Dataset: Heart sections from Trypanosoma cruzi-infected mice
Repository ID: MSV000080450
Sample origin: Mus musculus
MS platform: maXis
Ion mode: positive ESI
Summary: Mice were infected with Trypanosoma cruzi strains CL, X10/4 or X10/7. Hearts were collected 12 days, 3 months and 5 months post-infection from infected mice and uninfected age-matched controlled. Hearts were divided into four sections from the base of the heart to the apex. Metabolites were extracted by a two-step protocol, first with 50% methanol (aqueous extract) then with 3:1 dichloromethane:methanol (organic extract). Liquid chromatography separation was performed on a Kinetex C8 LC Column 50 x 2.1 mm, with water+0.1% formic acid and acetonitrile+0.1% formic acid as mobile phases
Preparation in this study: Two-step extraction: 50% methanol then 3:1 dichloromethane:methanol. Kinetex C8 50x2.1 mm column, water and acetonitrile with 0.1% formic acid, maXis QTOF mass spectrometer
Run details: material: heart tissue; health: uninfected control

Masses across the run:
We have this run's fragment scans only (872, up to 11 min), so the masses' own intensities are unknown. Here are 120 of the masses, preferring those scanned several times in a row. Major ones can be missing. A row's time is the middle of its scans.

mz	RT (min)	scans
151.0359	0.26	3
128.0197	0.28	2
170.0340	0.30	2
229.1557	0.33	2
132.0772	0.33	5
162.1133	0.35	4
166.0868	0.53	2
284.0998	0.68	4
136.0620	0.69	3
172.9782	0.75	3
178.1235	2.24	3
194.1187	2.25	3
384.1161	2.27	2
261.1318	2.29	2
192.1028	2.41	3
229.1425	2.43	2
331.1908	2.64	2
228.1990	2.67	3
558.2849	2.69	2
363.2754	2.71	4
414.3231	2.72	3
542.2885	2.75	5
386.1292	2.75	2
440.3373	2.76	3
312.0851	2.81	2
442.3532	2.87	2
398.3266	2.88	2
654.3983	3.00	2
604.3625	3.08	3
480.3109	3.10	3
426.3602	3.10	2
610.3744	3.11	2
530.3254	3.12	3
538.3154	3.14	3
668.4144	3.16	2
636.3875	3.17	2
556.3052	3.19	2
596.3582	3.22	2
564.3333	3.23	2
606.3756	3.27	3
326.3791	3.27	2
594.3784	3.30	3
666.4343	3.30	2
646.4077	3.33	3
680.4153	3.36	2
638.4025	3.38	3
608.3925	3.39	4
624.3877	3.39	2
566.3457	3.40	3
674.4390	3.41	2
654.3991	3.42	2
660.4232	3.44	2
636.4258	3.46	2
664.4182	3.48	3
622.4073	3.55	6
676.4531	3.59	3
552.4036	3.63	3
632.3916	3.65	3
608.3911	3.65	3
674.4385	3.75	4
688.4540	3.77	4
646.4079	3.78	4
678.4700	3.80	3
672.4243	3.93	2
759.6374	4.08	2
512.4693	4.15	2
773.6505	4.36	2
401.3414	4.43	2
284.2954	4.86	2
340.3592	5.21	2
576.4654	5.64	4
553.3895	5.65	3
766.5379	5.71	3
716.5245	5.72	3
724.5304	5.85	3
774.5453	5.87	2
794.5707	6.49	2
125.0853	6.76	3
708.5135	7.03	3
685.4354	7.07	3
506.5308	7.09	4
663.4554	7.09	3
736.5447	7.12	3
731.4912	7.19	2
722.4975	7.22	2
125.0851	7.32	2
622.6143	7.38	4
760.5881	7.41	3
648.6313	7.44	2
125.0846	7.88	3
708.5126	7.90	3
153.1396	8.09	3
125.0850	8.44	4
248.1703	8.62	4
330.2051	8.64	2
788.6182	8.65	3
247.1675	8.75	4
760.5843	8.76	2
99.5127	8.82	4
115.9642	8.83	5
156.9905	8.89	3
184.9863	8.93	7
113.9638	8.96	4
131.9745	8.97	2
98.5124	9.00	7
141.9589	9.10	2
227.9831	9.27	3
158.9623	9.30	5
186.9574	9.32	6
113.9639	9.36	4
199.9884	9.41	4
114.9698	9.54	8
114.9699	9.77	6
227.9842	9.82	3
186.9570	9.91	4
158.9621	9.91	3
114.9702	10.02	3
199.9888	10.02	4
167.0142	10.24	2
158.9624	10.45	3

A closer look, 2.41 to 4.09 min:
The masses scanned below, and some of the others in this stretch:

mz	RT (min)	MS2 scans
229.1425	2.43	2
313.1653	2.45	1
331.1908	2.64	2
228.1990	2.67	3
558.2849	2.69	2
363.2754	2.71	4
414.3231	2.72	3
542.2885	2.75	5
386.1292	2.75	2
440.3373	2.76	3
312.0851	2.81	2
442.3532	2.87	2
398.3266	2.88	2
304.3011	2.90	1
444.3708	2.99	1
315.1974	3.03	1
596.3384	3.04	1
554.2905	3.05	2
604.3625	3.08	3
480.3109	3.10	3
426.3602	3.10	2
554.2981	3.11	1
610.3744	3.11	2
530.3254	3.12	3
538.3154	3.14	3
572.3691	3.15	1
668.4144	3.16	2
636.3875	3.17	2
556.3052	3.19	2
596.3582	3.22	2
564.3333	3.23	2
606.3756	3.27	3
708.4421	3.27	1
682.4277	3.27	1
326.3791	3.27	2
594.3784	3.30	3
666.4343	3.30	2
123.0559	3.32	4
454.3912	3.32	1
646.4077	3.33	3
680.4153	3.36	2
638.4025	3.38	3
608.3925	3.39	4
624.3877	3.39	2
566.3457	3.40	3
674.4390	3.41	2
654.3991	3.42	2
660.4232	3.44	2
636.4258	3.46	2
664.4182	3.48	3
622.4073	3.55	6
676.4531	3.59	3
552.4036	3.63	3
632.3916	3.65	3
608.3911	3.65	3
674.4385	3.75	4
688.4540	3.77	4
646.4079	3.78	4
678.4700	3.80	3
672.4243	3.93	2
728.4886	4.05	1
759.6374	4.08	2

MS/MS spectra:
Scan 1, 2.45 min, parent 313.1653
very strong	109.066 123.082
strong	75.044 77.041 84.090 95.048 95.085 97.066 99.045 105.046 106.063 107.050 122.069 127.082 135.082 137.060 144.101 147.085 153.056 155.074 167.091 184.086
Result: Ion formula probably C16H25O6+. A better scan would help confirm this.

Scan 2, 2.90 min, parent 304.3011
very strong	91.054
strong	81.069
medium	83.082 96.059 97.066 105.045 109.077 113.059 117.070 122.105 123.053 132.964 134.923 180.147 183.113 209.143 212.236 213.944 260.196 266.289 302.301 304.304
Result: Ion formula probably C21H38N+. Class: Benzene and substituted derivatives.
Assigned peaks:
- 212.236 = C14H30N+ (loss of C7H8)
- 117.070 = C9H9+
- 91.054 = C7H7+
- 81.069 = C6H9+

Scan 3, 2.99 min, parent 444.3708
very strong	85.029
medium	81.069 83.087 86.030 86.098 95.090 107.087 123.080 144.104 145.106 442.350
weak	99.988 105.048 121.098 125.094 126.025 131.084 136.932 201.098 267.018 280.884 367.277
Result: Ion formula C25H50NO5+; adduct and structure open. A better scan would help confirm this.
Assigned peaks:
- 131.084 = C10H11+
- 123.080 = C8H11O+
- 107.087 = C8H11+
- 85.029 = C4H5O2+
- 83.087 = C6H11+
- 81.069 = C6H9+

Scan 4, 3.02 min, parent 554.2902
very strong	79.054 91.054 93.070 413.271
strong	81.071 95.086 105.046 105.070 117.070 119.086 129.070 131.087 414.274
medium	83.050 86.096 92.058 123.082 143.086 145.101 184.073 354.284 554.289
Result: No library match. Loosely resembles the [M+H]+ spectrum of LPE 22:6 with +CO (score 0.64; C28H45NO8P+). Formula: undetermined. Losses from the precursor: C2H8NO4P to 413.271. Small ions: 129.070 C10H9+, 123.082 C8H11O+, 117.070 C9H9+, 95.086 C7H11+, 86.096 C5H12N+, 81.071 C6H9+.

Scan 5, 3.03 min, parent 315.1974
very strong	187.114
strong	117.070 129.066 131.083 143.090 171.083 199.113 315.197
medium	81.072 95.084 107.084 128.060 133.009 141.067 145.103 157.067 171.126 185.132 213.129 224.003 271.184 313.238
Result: Ion C20H27O3+, likely [M+H]+ of C20H26O3; structure open. Much of the strong signal is not assigned to this ion.

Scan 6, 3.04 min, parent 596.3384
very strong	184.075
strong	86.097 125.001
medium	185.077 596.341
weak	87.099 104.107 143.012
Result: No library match. Formula candidates: C30H50N3O7S+, score 0.11. Small ions: 86.097 C5H12N+.

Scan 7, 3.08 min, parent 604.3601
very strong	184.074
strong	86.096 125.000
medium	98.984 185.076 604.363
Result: Ion formula probably C30H55NO9P+. Class: Glycerophospholipids.
Assigned peaks:
- 604.363 = C30H55NO9P+ (precursor)
- 98.984 = H4O4P+
- 86.096 = C5H12N+

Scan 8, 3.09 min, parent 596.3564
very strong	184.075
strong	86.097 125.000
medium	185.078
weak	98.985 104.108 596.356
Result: Probably PC 20:1;O2, C28H54NO10P, as [M+H]+.
Assigned peaks:
- 596.356 = C28H55NO10P+ (precursor)
- 104.108 = C5H14NO+
- 98.985 = H4O4P+
- 86.097 = C5H12N+

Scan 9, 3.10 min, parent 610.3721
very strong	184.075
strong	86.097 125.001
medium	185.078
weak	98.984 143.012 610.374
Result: Tentatively the lipid PC 21:1;O2 (C29H56NO10P, [M+H]+).
Assigned peaks:
- 610.374 = C29H57NO10P+ (precursor)
- 98.984 = H4O4P+
- 86.097 = C5H12N+

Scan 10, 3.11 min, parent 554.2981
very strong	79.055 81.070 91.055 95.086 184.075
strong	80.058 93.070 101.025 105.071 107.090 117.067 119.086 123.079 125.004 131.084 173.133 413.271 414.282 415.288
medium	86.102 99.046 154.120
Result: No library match. Formula: undetermined. Small ions: 91.055 C7H7+, 79.055 C6H7+. Possible markers: 91.055 (benzyl or tropylium).

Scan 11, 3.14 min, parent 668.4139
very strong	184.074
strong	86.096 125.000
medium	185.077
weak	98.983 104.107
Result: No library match. Formula candidates: C37H59NNaO8+, score 0.18. Small ions: 86.096 C5H12N+.

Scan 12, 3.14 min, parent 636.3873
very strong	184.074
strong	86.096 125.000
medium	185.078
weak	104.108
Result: Ion formula probably C31H59NO10P+.
Assigned peaks:
- 86.096 = C5H12N+

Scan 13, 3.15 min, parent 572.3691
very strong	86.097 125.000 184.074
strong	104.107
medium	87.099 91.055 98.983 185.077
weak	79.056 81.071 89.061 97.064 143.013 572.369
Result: Ion formula probably C28H56NNaO7P+. This ion alone may not settle the call.
Assigned peaks:
- 572.369 = C28H56NNaO7P+ (precursor)
- 104.107 = C5H14NO+
- 91.055 = C7H7+
- 86.097 = C5H12N+

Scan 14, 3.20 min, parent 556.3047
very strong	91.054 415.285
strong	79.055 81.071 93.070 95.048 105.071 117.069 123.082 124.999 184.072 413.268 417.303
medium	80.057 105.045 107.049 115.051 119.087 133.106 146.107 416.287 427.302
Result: Ion formula C28H47NO8P+; adduct and structure open. Class: Glycerophospholipids.
Assigned peaks:
- 417.303 = C26H41O4+
- 415.285 = C26H39O4+
- 123.082 = C8H11O+
- 119.087 = C9H11+
- 117.069 = C9H9+
- 107.049 = C7H7O+
- 105.071 = C8H9+
- 95.048 = C6H7O+
- 93.070 = C7H9+
- 91.054 = C7H7+
- 81.071 = C6H9+
- 79.055 = C6H7+

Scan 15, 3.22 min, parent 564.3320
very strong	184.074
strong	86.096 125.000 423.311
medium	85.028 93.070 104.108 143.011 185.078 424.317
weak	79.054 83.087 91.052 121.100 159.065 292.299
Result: Ion formula probably C27H51NO9P+. Class: Glycerophospholipids.
Assigned peaks:
- 423.311 = C25H43O5+
- 159.065 = C7H11O4+
- 121.100 = C9H13+
- 104.108 = C5H14NO+
- 93.070 = C7H9+
- 86.096 = C5H12N+
- 85.028 = C4H5O2+
- 83.087 = C6H11+
- 79.054 = C6H7+

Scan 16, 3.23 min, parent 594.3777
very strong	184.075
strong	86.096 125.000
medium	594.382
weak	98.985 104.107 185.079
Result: Probably PC 21:1;O, C29H57NO9P, as [M]+.
Assigned peaks:
- 86.096 = C5H12N+

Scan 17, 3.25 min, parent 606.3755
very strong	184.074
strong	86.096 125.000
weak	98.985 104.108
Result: Tentatively the lipid PC 22:2;O (C30H56NO9P, [M+H]+).
Assigned peaks:
- 98.985 = H4O4P+
- 86.096 = C5H12N+

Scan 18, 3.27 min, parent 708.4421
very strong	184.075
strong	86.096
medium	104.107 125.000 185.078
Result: Ion formula probably C35H67NO11P+.
Assigned peaks:
- 104.107 = C5H14NO+
- 86.096 = C5H12N+

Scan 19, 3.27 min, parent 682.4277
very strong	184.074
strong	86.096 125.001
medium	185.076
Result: Ion formula probably C33H65NO11P+. This ion alone may not settle the call.
Assigned peaks:
- 86.096 = C5H12N+

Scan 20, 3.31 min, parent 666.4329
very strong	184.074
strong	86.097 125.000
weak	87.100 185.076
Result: Tentatively the lipid PC 25:1;O2 (C33H64NO10P, [M+H]+).
Assigned peaks:
- 86.097 = C5H12N+

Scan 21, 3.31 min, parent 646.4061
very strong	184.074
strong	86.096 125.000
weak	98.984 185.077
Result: Ion formula probably C33H61NO9P+.
Assigned peaks:
- 98.984 = H4O4P+
- 86.096 = C5H12N+

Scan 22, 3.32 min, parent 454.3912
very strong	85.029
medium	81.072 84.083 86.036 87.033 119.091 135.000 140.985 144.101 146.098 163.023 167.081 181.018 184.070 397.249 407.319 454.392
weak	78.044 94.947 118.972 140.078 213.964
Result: Ion formula probably C27H52NO4+. Class: Fatty Acyls.
Assigned peaks:
- 454.392 = C27H52NO4+ (precursor)
- 146.098 = C10H12N+
- 144.101 = C7H14NO2+
- 85.029 = C4H5O2+

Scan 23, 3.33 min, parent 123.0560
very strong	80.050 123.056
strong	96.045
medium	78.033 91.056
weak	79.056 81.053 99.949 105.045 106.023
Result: Likely Nicotinamide, NC(=O)c1cccnc1 (C6H6N2O, [M+H]+). Class: Pyridines and derivatives.
Candidates for C6H6N2O [M+H]+, with the chance of each:
- Nicotinamide, NC(=O)c1cccnc1, p=0.89
- other, p=0.11
Assigned peaks:
- 123.056 = C6H7N2O+ (precursor)
- 105.045 = C6H5N2+ (loss of H2O)
- 96.045 = C5H6NO+ (loss of HCN)
- 80.050 = C5H6N+ (loss of HNCO)
- 78.033 = C5H4N+ (loss of CH3NO)

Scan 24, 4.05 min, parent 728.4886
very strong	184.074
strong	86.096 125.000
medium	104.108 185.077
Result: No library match. Formula: undetermined. Small ions: 104.108 C5H14NO+, 86.096 C5H12N+.

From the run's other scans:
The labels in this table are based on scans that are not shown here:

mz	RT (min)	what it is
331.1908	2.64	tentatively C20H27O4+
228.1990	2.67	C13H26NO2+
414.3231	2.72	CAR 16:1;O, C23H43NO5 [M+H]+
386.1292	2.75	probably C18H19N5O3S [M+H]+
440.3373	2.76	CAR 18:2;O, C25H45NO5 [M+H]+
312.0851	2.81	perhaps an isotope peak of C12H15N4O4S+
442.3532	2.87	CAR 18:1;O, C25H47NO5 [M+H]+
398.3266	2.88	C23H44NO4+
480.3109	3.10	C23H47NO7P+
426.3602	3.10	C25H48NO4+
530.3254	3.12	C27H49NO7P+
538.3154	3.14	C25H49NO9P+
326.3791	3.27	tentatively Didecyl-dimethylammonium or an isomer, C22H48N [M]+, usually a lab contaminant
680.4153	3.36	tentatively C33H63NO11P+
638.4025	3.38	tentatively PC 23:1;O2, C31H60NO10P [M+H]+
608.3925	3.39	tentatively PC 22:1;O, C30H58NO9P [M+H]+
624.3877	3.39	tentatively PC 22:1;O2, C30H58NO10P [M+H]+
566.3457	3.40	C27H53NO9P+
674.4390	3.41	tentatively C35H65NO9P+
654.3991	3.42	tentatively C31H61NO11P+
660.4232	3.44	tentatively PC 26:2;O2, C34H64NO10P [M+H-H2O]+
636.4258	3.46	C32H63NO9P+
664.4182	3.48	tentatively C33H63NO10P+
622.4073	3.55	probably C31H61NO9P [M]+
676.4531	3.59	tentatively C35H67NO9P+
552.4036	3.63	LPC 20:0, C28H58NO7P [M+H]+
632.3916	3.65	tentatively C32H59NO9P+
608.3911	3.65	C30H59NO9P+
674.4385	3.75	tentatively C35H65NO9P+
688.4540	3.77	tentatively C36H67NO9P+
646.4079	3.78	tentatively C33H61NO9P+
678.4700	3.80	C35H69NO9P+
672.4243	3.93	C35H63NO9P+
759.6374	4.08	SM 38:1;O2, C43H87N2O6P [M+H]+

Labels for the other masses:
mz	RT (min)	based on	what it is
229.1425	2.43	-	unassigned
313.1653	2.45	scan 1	tentatively C16H25O6+
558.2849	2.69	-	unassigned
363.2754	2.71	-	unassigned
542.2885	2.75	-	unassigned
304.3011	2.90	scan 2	tentatively C21H38N+
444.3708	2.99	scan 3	probably C25H50NO5+
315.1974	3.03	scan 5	probably C20H26O3 [M+H]+ (the spectrum may be mixed)
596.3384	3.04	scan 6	unassigned
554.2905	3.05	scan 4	unassigned
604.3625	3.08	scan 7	tentatively C30H55NO9P+
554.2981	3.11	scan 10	unassigned
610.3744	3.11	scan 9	tentatively PC 21:1;O2, C29H56NO10P [M+H]+
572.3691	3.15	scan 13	tentatively C28H56NNaO7P+
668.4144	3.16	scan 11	unassigned
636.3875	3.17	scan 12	tentatively C31H59NO10P+
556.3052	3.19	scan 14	C28H47NO8P+
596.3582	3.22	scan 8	likely PC 20:1;O2, C28H54NO10P [M+H]+
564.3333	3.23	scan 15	tentatively C27H51NO9P+
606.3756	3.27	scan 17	tentatively PC 22:2;O, C30H56NO9P [M+H]+
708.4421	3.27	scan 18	tentatively C35H67NO11P+
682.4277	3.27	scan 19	tentatively C33H65NO11P+
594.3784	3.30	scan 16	likely PC 21:1;O, C29H57NO9P [M]+
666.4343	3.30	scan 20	tentatively PC 25:1;O2, C33H64NO10P [M+H]+
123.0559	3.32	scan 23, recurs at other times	likely Nicotinamide, C6H6N2O [M+H]+ (perhaps background, or a peak's tail)
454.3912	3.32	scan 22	tentatively C27H52NO4+
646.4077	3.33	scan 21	tentatively C33H61NO9P+
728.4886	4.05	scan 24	unassigned